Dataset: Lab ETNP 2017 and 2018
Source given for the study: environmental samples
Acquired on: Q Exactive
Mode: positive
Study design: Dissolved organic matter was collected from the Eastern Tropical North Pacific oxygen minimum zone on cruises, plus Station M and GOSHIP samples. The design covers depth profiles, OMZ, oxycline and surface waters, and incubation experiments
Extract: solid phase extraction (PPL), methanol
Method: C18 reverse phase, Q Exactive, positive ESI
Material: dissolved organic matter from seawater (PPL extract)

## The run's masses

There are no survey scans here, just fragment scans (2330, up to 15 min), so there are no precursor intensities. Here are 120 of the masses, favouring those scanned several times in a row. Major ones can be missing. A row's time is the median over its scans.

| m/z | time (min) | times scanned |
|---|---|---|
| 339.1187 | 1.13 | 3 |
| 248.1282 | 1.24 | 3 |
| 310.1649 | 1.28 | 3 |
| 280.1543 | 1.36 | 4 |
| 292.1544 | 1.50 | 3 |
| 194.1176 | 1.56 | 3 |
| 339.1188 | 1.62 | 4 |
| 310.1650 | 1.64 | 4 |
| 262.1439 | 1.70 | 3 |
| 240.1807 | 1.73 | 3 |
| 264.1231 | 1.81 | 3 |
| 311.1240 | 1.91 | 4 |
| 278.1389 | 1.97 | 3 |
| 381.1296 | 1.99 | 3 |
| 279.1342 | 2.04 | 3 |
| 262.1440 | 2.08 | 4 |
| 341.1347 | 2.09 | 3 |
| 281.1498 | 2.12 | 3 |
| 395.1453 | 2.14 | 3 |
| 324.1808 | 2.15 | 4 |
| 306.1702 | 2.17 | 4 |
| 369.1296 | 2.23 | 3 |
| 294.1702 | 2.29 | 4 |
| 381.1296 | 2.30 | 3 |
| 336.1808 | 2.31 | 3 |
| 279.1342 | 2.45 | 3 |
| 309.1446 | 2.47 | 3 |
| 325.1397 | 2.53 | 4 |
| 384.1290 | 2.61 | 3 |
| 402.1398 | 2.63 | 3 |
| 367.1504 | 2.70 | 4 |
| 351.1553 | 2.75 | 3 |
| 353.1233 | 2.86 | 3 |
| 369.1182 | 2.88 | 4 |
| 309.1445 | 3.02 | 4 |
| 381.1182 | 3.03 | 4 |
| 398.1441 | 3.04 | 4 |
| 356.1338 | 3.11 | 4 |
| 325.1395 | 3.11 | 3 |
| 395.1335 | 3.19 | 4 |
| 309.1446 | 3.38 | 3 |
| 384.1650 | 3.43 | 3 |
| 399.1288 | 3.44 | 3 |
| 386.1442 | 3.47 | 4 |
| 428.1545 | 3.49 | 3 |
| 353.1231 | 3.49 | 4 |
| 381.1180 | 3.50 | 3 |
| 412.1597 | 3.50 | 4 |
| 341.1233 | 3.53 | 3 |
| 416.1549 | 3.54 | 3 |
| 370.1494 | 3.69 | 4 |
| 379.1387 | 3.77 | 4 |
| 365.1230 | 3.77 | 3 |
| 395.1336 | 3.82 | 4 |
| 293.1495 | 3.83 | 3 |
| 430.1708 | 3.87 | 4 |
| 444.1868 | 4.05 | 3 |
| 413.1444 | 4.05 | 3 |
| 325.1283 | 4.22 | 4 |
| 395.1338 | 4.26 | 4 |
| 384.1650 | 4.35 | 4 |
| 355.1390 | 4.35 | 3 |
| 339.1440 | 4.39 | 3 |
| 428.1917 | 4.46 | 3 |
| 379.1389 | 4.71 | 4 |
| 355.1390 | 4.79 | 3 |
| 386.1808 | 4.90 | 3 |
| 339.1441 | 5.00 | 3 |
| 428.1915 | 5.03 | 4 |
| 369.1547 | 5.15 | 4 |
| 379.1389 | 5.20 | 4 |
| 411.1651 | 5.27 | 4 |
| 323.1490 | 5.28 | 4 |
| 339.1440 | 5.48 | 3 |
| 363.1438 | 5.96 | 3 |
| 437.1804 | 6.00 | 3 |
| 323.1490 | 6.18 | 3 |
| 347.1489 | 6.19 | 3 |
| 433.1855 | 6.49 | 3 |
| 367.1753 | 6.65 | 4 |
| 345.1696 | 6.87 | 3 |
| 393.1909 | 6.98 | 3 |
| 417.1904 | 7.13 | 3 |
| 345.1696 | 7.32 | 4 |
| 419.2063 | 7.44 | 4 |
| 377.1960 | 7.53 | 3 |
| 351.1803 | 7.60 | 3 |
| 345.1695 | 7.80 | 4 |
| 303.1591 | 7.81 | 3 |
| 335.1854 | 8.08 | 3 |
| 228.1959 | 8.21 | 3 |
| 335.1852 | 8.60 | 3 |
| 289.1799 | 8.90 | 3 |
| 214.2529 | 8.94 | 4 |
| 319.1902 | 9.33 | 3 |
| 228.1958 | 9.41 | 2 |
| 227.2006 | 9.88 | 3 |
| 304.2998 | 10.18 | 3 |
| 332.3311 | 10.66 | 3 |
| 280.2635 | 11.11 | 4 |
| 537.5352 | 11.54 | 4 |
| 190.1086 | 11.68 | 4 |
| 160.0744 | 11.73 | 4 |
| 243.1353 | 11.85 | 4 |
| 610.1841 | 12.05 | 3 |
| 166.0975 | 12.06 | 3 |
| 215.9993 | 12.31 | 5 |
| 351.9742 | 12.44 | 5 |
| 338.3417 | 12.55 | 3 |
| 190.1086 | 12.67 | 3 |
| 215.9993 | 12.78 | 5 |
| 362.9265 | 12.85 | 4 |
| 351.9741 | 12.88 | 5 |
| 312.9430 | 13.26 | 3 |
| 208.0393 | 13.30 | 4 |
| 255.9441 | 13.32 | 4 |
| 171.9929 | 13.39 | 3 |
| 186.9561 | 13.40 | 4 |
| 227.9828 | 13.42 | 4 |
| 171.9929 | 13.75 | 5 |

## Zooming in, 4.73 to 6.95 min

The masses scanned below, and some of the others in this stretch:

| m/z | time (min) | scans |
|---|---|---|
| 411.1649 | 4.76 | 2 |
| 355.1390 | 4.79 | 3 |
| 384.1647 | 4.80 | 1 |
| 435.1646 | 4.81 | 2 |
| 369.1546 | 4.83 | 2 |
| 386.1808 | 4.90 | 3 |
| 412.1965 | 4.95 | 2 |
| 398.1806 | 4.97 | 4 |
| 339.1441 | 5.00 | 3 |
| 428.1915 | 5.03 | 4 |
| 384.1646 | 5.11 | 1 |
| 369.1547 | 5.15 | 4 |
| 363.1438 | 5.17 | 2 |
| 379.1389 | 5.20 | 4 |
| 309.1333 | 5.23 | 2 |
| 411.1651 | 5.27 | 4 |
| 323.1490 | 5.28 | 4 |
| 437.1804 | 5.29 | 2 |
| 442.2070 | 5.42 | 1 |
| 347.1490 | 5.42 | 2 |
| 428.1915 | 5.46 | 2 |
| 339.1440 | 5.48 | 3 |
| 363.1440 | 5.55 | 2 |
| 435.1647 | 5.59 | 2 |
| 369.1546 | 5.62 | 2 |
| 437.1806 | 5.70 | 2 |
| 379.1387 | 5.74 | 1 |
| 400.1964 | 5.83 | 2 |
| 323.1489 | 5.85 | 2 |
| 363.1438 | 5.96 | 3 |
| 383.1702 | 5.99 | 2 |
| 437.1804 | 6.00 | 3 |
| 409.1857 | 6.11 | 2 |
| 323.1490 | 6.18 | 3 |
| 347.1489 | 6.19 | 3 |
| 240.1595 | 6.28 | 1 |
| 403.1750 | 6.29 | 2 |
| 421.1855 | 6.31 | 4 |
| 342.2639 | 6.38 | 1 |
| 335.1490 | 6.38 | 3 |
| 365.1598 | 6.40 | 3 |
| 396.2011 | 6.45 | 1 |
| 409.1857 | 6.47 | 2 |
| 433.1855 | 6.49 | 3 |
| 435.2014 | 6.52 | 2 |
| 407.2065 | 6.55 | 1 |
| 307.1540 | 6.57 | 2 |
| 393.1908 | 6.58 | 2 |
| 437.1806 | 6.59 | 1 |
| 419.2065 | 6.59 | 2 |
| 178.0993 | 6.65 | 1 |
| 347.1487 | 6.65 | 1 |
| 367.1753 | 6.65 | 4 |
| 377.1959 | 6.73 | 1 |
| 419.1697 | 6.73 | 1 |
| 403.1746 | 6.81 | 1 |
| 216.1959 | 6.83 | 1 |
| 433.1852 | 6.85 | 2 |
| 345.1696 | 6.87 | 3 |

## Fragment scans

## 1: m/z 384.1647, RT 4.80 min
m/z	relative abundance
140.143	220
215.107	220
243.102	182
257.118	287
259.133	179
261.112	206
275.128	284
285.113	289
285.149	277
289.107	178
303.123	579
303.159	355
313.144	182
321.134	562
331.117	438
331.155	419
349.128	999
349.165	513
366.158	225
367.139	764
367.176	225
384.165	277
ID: The ion is C18H26NO8+. (p = 1.00).
Annotated peaks: 384.165 C18H26NO8+ (precursor); 367.139 C18H23O8+ (loss of NH3); 349.128 C18H21O7+ (loss of H2O + NH3); 331.117 C18H19O6+ (loss of 2 H2O + NH3); 321.134 C17H21O6+ (loss of CH5NO2); 303.123 C17H19O5+; 289.107 C16H17O5+; 285.113 C17H17O4+; 275.128 C16H19O4+; 261.112 C15H17O4+; 259.133 C16H19O3+; 257.118 C16H17O3+; 243.102 C15H15O3+; 215.107 C14H15O2+

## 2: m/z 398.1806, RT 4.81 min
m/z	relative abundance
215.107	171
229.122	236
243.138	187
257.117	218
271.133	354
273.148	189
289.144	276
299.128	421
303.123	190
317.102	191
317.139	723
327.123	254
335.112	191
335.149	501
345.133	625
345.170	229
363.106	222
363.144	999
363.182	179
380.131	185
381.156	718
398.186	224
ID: C19H28NO8+; most likely C19H24O8 as [M+NH4]+. No structure assigned. (p = 0.97).
Annotated peaks: 381.156 C19H25O8+ (loss of NH3); 363.144 C19H23O7+ (loss of H2O + NH3); 345.133 C19H21O6+ (loss of 2 H2O + NH3); 335.149 C18H23O6+ (loss of CH5NO2); 335.112 C17H19O7+; 327.123 C19H19O5+; 317.139 C18H21O5+; 317.102 C17H17O6+; 303.123 C17H19O5+; 299.128 C18H19O4+; 289.144 C17H21O4+; 273.148 C17H21O3+; 271.133 C17H19O3+; 257.117 C16H17O3+; 243.138 C16H19O2+; 229.122 C15H17O2+; 215.107 C14H15O2+

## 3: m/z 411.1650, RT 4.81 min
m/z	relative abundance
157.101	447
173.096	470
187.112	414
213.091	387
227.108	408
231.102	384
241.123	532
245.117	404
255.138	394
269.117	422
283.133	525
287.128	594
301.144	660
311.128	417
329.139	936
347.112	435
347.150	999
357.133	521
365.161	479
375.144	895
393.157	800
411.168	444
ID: The ion is C20H27O9+. (p = 1.00).
Annotated peaks: 411.168 C20H27O9+ (precursor); 375.144 C20H23O7+ (loss of 2 H2O); 365.161 C19H25O7+ (loss of CH2O2); 357.133 C20H21O6+ (loss of 3 H2O); 347.150 C19H23O6+ (loss of CH2O2 + H2O); 347.112 C18H19O7+; 329.139 C19H21O5+; 311.128 C19H19O4+; 301.144 C18H21O4+; 287.128 C17H19O4+; 283.133 C18H19O3+; 269.117 C17H17O3+; 255.138 C17H19O2+; 245.117 C15H17O3+; 241.123 C16H17O2+; 231.102 C14H15O3+; 227.108 C15H15O2+; 213.091 C14H13O2+; 187.112 C13H15O+; 173.096 C12H13O+; 157.101 C12H13+

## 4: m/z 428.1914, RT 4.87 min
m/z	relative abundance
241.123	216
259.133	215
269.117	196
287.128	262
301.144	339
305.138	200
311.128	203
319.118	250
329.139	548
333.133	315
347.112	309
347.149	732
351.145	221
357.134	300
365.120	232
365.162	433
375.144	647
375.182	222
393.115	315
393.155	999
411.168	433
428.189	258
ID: C20H30NO9+; most likely C20H26O9 as [M+NH4]+. No structure assigned. (p = 0.99).
Annotated peaks: 428.189 C20H30NO9+ (precursor); 393.155 C20H25O8+ (loss of H2O + NH3); 375.144 C20H23O7+ (loss of 2 H2O + NH3); 357.134 C20H21O6+; 351.145 C18H23O7+ (loss of C2H7NO2); 347.149 C19H23O6+; 347.112 C18H19O7+; 333.133 C18H21O6+; 329.139 C19H21O5+; 319.118 C17H19O6+; 311.128 C19H19O4+; 305.138 C17H21O5+; 301.144 C18H21O4+; 287.128 C17H19O4+; 269.117 C17H17O3+; 259.133 C16H19O3+

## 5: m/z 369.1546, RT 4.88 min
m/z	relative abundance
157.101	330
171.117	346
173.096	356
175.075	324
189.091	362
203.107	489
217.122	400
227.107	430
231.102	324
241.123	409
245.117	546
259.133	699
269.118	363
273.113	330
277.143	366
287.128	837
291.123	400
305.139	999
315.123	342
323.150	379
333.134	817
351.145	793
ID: The ion is C18H25O8+. (p = 1.00).
Annotated peaks: 351.145 C18H23O7+ (loss of H2O); 333.134 C18H21O6+ (loss of 2 H2O); 323.150 C17H23O6+ (loss of CH2O2); 315.123 C18H19O5+ (loss of 3 H2O); 305.139 C17H21O5+ (loss of CH2O2 + H2O); 291.123 C16H19O5+ (loss of C2H6O3); 287.128 C17H19O4+; 277.143 C16H21O4+ (loss of C2H4O4); 273.113 C16H17O4+; 269.118 C17H17O3+; 259.133 C16H19O3+; 245.117 C15H17O3+; 241.123 C16H17O2+; 231.102 C14H15O3+; 227.107 C15H15O2+; 217.122 C14H17O2+; 203.107 C13H15O2+; 189.091 C12H13O2+; 175.075 C11H11O2+; 173.096 C12H13O+; 171.117 C13H15+; 157.101 C12H13+

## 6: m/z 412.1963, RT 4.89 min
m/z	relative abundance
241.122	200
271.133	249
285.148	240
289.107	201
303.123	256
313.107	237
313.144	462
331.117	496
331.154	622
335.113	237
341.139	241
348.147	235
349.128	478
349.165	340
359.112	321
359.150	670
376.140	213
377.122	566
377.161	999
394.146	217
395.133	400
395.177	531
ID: C20H30NO8+; most likely C20H26O8 as [M+NH4]+. No structure assigned. (p = 0.96).
Annotated peaks: 377.161 C20H25O7+ (loss of H2O + NH3); 359.150 C20H23O6+ (loss of 2 H2O + NH3); 349.165 C19H25O6+ (loss of CH5NO2); 349.128 C18H21O7+; 341.139 C20H21O5+; 335.113 C17H19O7+; 331.154 C19H23O5+; 331.117 C18H19O6+; 313.144 C19H21O4+; 313.107 C18H17O5+; 303.123 C17H19O5+; 285.148 C18H21O3+; 271.133 C17H19O3+

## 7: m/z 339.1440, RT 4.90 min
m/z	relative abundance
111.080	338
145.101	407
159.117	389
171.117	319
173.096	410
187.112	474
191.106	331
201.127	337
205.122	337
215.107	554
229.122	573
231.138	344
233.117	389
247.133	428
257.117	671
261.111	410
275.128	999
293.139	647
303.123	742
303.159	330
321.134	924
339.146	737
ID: C17H23O7+; most likely C17H22O7 as [M+H]+. No structure assigned. (p = 0.97).
Annotated peaks: 339.146 C17H23O7+ (precursor); 321.134 C17H21O6+ (loss of H2O); 303.123 C17H19O5+ (loss of 2 H2O); 293.139 C16H21O5+ (loss of CH2O2); 275.128 C16H19O4+ (loss of CH2O2 + H2O); 257.117 C16H17O3+; 247.133 C15H19O3+ (loss of C2H4O4); 233.117 C14H17O3+; 231.138 C15H19O2+; 229.122 C15H17O2+; 215.107 C14H15O2+; 205.122 C13H17O2+; 201.127 C14H17O+; 191.106 C12H15O2+; 187.112 C13H15O+; 173.096 C12H13O+; 171.117 C13H15+; 159.117 C12H15+; 145.101 C11H13+; 111.080 C7H11O+

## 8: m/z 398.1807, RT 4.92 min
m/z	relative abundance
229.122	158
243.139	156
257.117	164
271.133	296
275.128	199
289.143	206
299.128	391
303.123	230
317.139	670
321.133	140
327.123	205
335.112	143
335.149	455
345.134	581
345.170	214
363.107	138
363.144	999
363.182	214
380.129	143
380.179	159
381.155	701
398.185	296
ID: C19H28NO8+; most likely C19H24O8 as [M+NH4]+. No structure assigned. (p = 0.98).
Annotated peaks: 398.185 C19H28NO8+ (precursor); 381.155 C19H25O8+ (loss of NH3); 363.144 C19H23O7+ (loss of H2O + NH3); 345.134 C19H21O6+ (loss of 2 H2O + NH3); 335.149 C18H23O6+ (loss of CH5NO2); 335.112 C17H19O7+; 327.123 C19H19O5+; 321.133 C17H21O6+ (loss of C2H7NO2); 317.139 C18H21O5+; 303.123 C17H19O5+; 299.128 C18H19O4+; 289.143 C17H21O4+; 275.128 C16H19O4+; 271.133 C17H19O3+; 257.117 C16H17O3+; 243.139 C16H19O2+; 229.122 C15H17O2+

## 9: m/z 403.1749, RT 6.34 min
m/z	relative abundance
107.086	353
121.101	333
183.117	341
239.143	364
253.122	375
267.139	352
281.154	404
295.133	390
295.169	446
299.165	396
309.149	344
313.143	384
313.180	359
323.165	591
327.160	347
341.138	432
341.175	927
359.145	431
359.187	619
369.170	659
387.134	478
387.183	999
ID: Likely metal adduct ion. (p = 0.76)

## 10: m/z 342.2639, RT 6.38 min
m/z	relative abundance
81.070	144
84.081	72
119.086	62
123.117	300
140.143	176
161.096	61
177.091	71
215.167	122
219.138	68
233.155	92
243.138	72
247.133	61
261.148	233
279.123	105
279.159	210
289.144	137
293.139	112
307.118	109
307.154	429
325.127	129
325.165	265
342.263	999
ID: Best ion formula, uncertain: C19H36NO4+. Much of the strong signal is not assigned to this ion.

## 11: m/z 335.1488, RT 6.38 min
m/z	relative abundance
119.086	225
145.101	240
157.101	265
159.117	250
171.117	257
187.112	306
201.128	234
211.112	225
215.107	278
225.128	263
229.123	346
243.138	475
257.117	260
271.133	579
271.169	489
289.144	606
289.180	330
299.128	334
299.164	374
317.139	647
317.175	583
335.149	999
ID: C18H23O6+; most likely C18H22O6 as [M+H]+. No structure assigned. (p = 0.74).
Annotated peaks: 335.149 C18H23O6+ (precursor); 317.139 C18H21O5+ (loss of H2O); 299.128 C18H19O4+ (loss of 2 H2O); 289.144 C17H21O4+ (loss of CH2O2); 271.133 C17H19O3+ (loss of CH2O2 + H2O); 257.117 C16H17O3+ (loss of C2H6O3); 243.138 C16H19O2+ (loss of C2H4O4); 229.123 C15H17O2+; 225.128 C16H17O+; 215.107 C14H15O2+; 211.112 C15H15O+; 201.128 C14H17O+; 187.112 C13H15O+; 171.117 C13H15+; 159.117 C12H15+; 157.101 C12H13+; 145.101 C11H13+; 119.086 C9H11+

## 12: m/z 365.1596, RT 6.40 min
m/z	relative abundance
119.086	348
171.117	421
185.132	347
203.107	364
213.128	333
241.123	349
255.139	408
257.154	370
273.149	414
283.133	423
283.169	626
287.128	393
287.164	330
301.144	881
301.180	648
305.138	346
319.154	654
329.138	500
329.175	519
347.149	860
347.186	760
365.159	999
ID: C19H25O7+; most likely C19H24O7 as [M+H]+. No structure assigned. (p = 0.88).
Annotated peaks: 365.159 C19H25O7+ (precursor); 347.149 C19H23O6+ (loss of H2O); 329.138 C19H21O5+ (loss of 2 H2O); 319.154 C18H23O5+ (loss of CH2O2); 305.138 C17H21O5+ (loss of C2H4O2); 301.144 C18H21O4+ (loss of CH2O2 + H2O); 287.164 C18H23O3+ (loss of CH2O4); 287.128 C17H19O4+ (loss of C2H6O3); 283.133 C18H19O3+; 273.149 C17H21O3+ (loss of C2H4O4); 257.154 C17H21O2+; 255.139 C17H19O2+; 241.123 C16H17O2+; 213.128 C15H17O+; 203.107 C13H15O2+; 185.132 C14H17+; 171.117 C13H15+; 119.086 C9H11+

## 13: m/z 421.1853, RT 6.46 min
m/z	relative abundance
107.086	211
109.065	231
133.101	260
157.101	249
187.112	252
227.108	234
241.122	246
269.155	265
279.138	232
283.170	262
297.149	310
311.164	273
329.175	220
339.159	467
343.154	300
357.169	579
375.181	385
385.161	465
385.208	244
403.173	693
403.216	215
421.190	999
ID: Losses from the precursor: HCl to 385.208, CH2O2 to 375.181, CH2O2 + H2O to 357.169, C6H12O6 to 241.122. By mass alone: 157.101 C12H13+, 133.101 C10H13+, 109.065 C7H9O+, 107.086 C8H11+. Formula: undetermined. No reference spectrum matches.

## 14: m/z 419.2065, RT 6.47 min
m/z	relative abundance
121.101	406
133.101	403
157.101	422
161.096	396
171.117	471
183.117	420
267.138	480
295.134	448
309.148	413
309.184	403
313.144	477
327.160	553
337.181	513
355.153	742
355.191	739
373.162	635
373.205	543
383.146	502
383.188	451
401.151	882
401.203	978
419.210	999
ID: The ion is C23H31O7+. A better scan would help confirm this. (p = 0.97).
Annotated peaks: 419.210 C23H31O7+ (precursor); 355.191 C22H27O4+ (loss of CH2O2 + H2O); 337.181 C22H25O3+; 327.160 C20H23O4+ (loss of C3H8O3); 313.144 C19H21O4+; 309.184 C21H25O2+; 309.148 C20H21O3+; 267.138 C18H19O2+; 183.117 C14H15+; 171.117 C13H15+; 161.096 C11H13O+; 157.101 C12H13+; 133.101 C10H13+; 121.101 C9H13+

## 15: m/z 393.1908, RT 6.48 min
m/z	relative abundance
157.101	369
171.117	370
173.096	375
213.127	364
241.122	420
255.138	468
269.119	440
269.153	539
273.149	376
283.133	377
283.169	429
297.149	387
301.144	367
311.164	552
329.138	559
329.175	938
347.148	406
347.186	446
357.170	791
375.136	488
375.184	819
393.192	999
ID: C21H29O7+; most likely C21H28O7 as [M+H]+. No structure assigned. (p = 0.87).
Annotated peaks: 393.192 C21H29O7+ (precursor); 357.170 C21H25O5+ (loss of 2 H2O); 347.186 C20H27O5+ (loss of CH2O2); 329.175 C20H25O4+ (loss of CH2O2 + H2O); 329.138 C19H21O5+; 311.164 C20H23O3+; 301.144 C18H21O4+ (loss of C3H8O3); 297.149 C19H21O3+; 283.169 C19H23O2+; 283.133 C18H19O3+; 273.149 C17H21O3+; 269.153 C18H21O2+; 255.138 C17H19O2+; 241.122 C16H17O2+; 213.127 C15H17O+; 173.096 C12H13O+; 171.117 C13H15+; 157.101 C12H13+

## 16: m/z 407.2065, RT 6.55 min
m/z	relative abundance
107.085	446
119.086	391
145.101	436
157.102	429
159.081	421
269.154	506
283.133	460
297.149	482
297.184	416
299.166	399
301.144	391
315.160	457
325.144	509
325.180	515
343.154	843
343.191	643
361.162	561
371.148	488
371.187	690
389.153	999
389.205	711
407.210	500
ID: C22H31O7+; most likely C22H30O7 as [M+H]+. No structure assigned. (p = 0.91).
Annotated peaks: 407.210 C22H31O7+ (precursor); 343.191 C21H27O4+ (loss of CH2O2 + H2O); 343.154 C20H23O5+; 325.180 C21H25O3+; 325.144 C20H21O4+; 315.160 C19H23O4+ (loss of C3H8O3); 301.144 C18H21O4+; 297.184 C20H25O2+; 297.149 C19H21O3+; 269.154 C18H21O2+; 159.081 C11H11O+; 157.102 C12H13+; 145.101 C11H13+; 119.086 C9H11+; 107.085 C8H11+

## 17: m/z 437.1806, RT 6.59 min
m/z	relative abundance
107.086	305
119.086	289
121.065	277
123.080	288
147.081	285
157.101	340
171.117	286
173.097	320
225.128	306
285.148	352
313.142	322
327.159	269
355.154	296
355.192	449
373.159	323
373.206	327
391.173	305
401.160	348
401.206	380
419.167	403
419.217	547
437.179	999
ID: Best ion formula, uncertain: C22H29O9+. (p = 0.81).
Annotated peaks: 437.179 C22H29O9+ (precursor); 401.160 C22H25O7+ (loss of 2 H2O); 355.154 C21H23O5+; 327.159 C20H23O4+; 285.148 C18H21O3+; 225.128 C16H17O+; 173.097 C12H13O+; 171.117 C13H15+; 157.101 C12H13+; 147.081 C10H11O+; 123.080 C8H11O+; 121.065 C8H9O+; 119.086 C9H11+; 107.086 C8H11+

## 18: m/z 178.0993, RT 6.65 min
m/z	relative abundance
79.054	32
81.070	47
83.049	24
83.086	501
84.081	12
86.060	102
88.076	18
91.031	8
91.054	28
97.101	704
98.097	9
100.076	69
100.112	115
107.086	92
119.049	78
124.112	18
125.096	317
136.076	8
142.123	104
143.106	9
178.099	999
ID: [M+H]+ of C8H16ClNO; best candidate, uncertain: 8-chlorooctanamide, NC(=O)CCCCCCCCl. (p = 0.64). Likely class: Fatty Acyls.
Annotated peaks: 178.099 C8H17ClNO+ (precursor); 142.123 C8H16NO+ (loss of HCl); 100.112 C6H14N+ (loss of C2H3ClO); 100.076 C5H10NO+ (loss of C3H7Cl); 97.101 C7H13+ (loss of CH4ClNO); 86.060 C4H8NO+ (loss of C4H9Cl); 83.086 C6H11+ (loss of C2H6ClNO); 81.070 C6H9+; 79.054 C6H7+
Structure candidates for C8H16ClNO [M+H]+, most likely first: 8-chlorooctanamide, NC(=O)CCCCCCCCl, p=0.64; other, p=0.36

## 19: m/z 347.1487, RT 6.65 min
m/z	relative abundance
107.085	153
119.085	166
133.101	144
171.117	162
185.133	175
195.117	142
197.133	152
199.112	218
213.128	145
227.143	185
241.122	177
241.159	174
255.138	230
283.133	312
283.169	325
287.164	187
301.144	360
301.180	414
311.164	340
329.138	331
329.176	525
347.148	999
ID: C19H23O6+; most likely C19H22O6 as [M+H]+. No structure assigned. (p = 0.76).
Annotated peaks: 347.148 C19H23O6+ (precursor); 329.138 C19H21O5+ (loss of H2O); 301.144 C18H21O4+ (loss of CH2O2); 283.133 C18H19O3+ (loss of CH2O2 + H2O); 255.138 C17H19O2+ (loss of C2H4O4); 241.159 C17H21O+; 241.122 C16H17O2+; 227.143 C16H19O+; 213.128 C15H17O+; 199.112 C14H15O+; 197.133 C15H17+; 195.117 C15H15+; 185.133 C14H17+; 171.117 C13H15+; 133.101 C10H13+; 119.085 C9H11+; 107.085 C8H11+
Structure candidates for C19H22O6 [M+H]+, most likely first: Gibberellic acid, C=C1CC23CC1(O)CCC2C12C=CC(O)C(C)(C(=O)O1)C2C3C(=O)O, p=0.08; Ponalactone A, CC(C)C1OC(=O)C=C2C1=CC1OC(=O)C3(C)C(O)C4OC4C2(C)C13, p=0.06; other, p=0.86

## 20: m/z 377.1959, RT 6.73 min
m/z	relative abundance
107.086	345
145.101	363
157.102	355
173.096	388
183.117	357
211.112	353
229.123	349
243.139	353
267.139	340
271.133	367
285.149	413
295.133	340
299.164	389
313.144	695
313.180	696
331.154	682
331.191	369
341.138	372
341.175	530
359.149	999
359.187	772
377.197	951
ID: C21H29O6+; most likely C21H28O6 as [M+H]+. No structure assigned. (p = 0.90).
Annotated peaks: 377.197 C21H29O6+ (precursor); 359.187 C21H27O5+ (loss of H2O); 341.175 C21H25O4+ (loss of 2 H2O); 331.191 C20H27O4+ (loss of CH2O2); 331.154 C19H23O5+ (loss of C2H6O); 313.180 C20H25O3+ (loss of CH2O2 + H2O); 313.144 C19H21O4+; 299.164 C19H23O3+ (loss of C2H6O3); 295.133 C19H19O3+; 285.149 C18H21O3+ (loss of C3H8O3); 271.133 C17H19O3+; 267.139 C18H19O2+; 243.139 C16H19O2+; 229.123 C15H17O2+; 211.112 C15H15O+; 183.117 C14H15+; 173.096 C12H13O+; 157.102 C12H13+; 145.101 C11H13+; 107.086 C8H11+

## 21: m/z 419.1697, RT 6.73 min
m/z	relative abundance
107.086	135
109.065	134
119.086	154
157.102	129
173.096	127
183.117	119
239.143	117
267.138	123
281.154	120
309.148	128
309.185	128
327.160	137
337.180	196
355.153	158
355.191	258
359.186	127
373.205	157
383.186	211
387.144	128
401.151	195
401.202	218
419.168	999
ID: The ion is C22H27O8+. A better scan would help confirm this. (p = 0.97).
Annotated peaks: 419.168 C22H27O8+ (precursor); 387.144 C21H23O7+ (loss of CH4O); 355.153 C21H23O5+ (loss of CH2O2 + H2O); 327.160 C20H23O4+ (loss of C2H4O4); 309.148 C20H21O3+; 281.154 C19H21O2+; 267.138 C18H19O2+; 239.143 C17H19O+; 183.117 C14H15+; 173.096 C12H13O+; 157.102 C12H13+; 119.086 C9H11+; 109.065 C7H9O+; 107.086 C8H11+

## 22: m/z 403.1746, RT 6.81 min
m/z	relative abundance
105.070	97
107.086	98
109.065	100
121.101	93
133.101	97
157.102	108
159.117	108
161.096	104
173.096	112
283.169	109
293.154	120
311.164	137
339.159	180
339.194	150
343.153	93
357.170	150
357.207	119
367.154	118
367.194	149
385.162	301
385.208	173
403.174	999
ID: The ion is C22H27O7+. A better scan would help confirm this. (p = 0.94).
Annotated peaks: 403.174 C22H27O7+ (precursor); 367.154 C22H23O5+ (loss of 2 H2O); 357.170 C21H25O5+ (loss of CH2O2); 343.153 C20H23O5+ (loss of C2H4O2); 339.159 C21H23O4+ (loss of CH2O2 + H2O); 311.164 C20H23O3+ (loss of C2H4O4); 293.154 C20H21O2+; 283.169 C19H23O2+; 173.096 C12H13O+; 161.096 C11H13O+; 159.117 C12H15+; 157.102 C12H13+; 133.101 C10H13+; 121.101 C9H13+; 109.065 C7H9O+; 107.086 C8H11+; 105.070 C8H9+

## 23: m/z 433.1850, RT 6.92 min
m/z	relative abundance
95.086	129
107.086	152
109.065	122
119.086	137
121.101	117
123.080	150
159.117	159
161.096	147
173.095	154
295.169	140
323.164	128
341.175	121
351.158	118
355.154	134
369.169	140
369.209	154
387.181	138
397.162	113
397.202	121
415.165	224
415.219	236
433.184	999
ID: C23H29O8+; most likely C23H28O8 as [M+H]+. No structure assigned. A better scan would help confirm this. (p = 0.78).
Annotated peaks: 433.184 C23H29O8+ (precursor); 387.181 C22H27O6+ (loss of CH2O2); 369.169 C22H25O5+ (loss of CH2O2 + H2O); 355.154 C21H23O5+ (loss of C2H6O3); 341.175 C21H25O4+ (loss of C2H4O4); 323.164 C21H23O3+; 295.169 C20H23O2+; 173.095 C12H13O+; 161.096 C11H13O+; 159.117 C12H15+; 123.080 C8H11O+; 121.101 C9H13+; 119.086 C9H11+; 109.065 C7H9O+; 107.086 C8H11+; 95.086 C7H11+
Structure candidates for C23H28O8 [M+H]+, most likely first: CC1(C)OC(=O)C=CC2(C)C1CC(=O)C1(C)C2CCC2(C)C(C(=O)O)OC(=O)C3OC321, p=0.38; other, p=0.62

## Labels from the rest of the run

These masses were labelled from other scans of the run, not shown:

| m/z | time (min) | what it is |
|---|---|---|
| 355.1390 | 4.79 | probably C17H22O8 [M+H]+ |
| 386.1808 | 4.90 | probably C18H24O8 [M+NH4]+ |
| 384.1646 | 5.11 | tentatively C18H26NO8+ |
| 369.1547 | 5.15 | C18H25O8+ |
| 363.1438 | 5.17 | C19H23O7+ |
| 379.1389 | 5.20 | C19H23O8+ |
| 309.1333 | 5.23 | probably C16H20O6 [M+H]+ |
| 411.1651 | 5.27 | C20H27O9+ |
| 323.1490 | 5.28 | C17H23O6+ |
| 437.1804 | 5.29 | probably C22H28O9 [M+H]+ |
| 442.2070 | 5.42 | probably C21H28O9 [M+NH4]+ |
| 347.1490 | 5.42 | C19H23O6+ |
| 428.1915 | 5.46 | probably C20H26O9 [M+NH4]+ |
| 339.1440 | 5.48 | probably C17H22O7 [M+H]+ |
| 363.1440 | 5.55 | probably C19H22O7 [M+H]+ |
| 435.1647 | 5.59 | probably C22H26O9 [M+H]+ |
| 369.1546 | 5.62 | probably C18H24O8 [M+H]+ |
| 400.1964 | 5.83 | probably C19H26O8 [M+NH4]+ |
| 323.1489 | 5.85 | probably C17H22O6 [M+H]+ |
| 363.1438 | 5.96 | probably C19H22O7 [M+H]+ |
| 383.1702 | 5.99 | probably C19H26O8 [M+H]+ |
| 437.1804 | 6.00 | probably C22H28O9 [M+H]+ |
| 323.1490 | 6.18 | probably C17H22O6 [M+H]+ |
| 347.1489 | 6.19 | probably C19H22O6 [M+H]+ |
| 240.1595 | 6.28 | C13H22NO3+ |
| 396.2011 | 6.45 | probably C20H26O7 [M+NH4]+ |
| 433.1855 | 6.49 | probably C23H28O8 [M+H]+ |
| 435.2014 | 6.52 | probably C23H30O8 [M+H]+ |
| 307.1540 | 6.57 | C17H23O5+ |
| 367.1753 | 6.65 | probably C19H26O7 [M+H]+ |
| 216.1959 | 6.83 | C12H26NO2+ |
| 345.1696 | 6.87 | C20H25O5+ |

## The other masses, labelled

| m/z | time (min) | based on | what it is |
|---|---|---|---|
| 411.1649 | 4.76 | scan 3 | C20H27O9+ |
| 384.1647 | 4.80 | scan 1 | C18H26NO8+ |
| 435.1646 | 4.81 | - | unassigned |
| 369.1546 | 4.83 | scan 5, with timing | probably [M+H]+ of the molecule that gives 386.1808 (C18H24O8) |
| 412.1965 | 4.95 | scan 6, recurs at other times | probably C20H26O8 [M+NH4]+ (perhaps background, or a peak's tail) |
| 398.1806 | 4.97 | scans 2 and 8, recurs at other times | probably C19H24O8 [M+NH4]+ (perhaps background, or a peak's tail) |
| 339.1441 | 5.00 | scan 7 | probably C17H22O7 [M+H]+ |
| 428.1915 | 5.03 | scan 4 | probably C20H26O9 [M+NH4]+ |
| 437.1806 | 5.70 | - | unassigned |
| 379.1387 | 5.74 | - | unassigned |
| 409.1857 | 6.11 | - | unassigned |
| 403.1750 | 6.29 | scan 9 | probably a metal adduct ion |
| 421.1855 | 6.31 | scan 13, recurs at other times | unassigned (perhaps background, or a peak's tail) |
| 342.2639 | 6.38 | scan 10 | tentatively C19H36NO4+ (the spectrum may be mixed) |
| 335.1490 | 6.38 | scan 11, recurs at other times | probably C18H22O6 [M+H]+ (perhaps background, or a peak's tail) |
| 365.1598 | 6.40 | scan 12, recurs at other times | probably C19H24O7 [M+H]+ (perhaps background, or a peak's tail) |
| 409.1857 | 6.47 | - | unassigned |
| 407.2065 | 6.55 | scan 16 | probably C22H30O7 [M+H]+ |
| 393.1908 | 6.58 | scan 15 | probably C21H28O7 [M+H]+ |
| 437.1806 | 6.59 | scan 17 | tentatively C22H29O9+ |
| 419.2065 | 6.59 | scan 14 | probably C23H31O7+ |
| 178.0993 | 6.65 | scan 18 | tentatively 8-chlorooctanamide, C8H16ClNO [M+H]+ |
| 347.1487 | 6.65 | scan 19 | probably C19H22O6 [M+H]+ |
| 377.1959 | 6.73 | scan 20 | probably C21H28O6 [M+H]+ |
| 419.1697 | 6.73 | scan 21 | probably C22H27O8+ |
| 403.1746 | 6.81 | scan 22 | probably C22H27O7+ |
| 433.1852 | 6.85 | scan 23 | probably C23H28O8 [M+H]+ |

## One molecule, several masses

- At 4.90 min, 2 masses probably come from one molecule, C18H24O8: 386.1808 [M+NH4]+ and 369.1546 [M+H]+.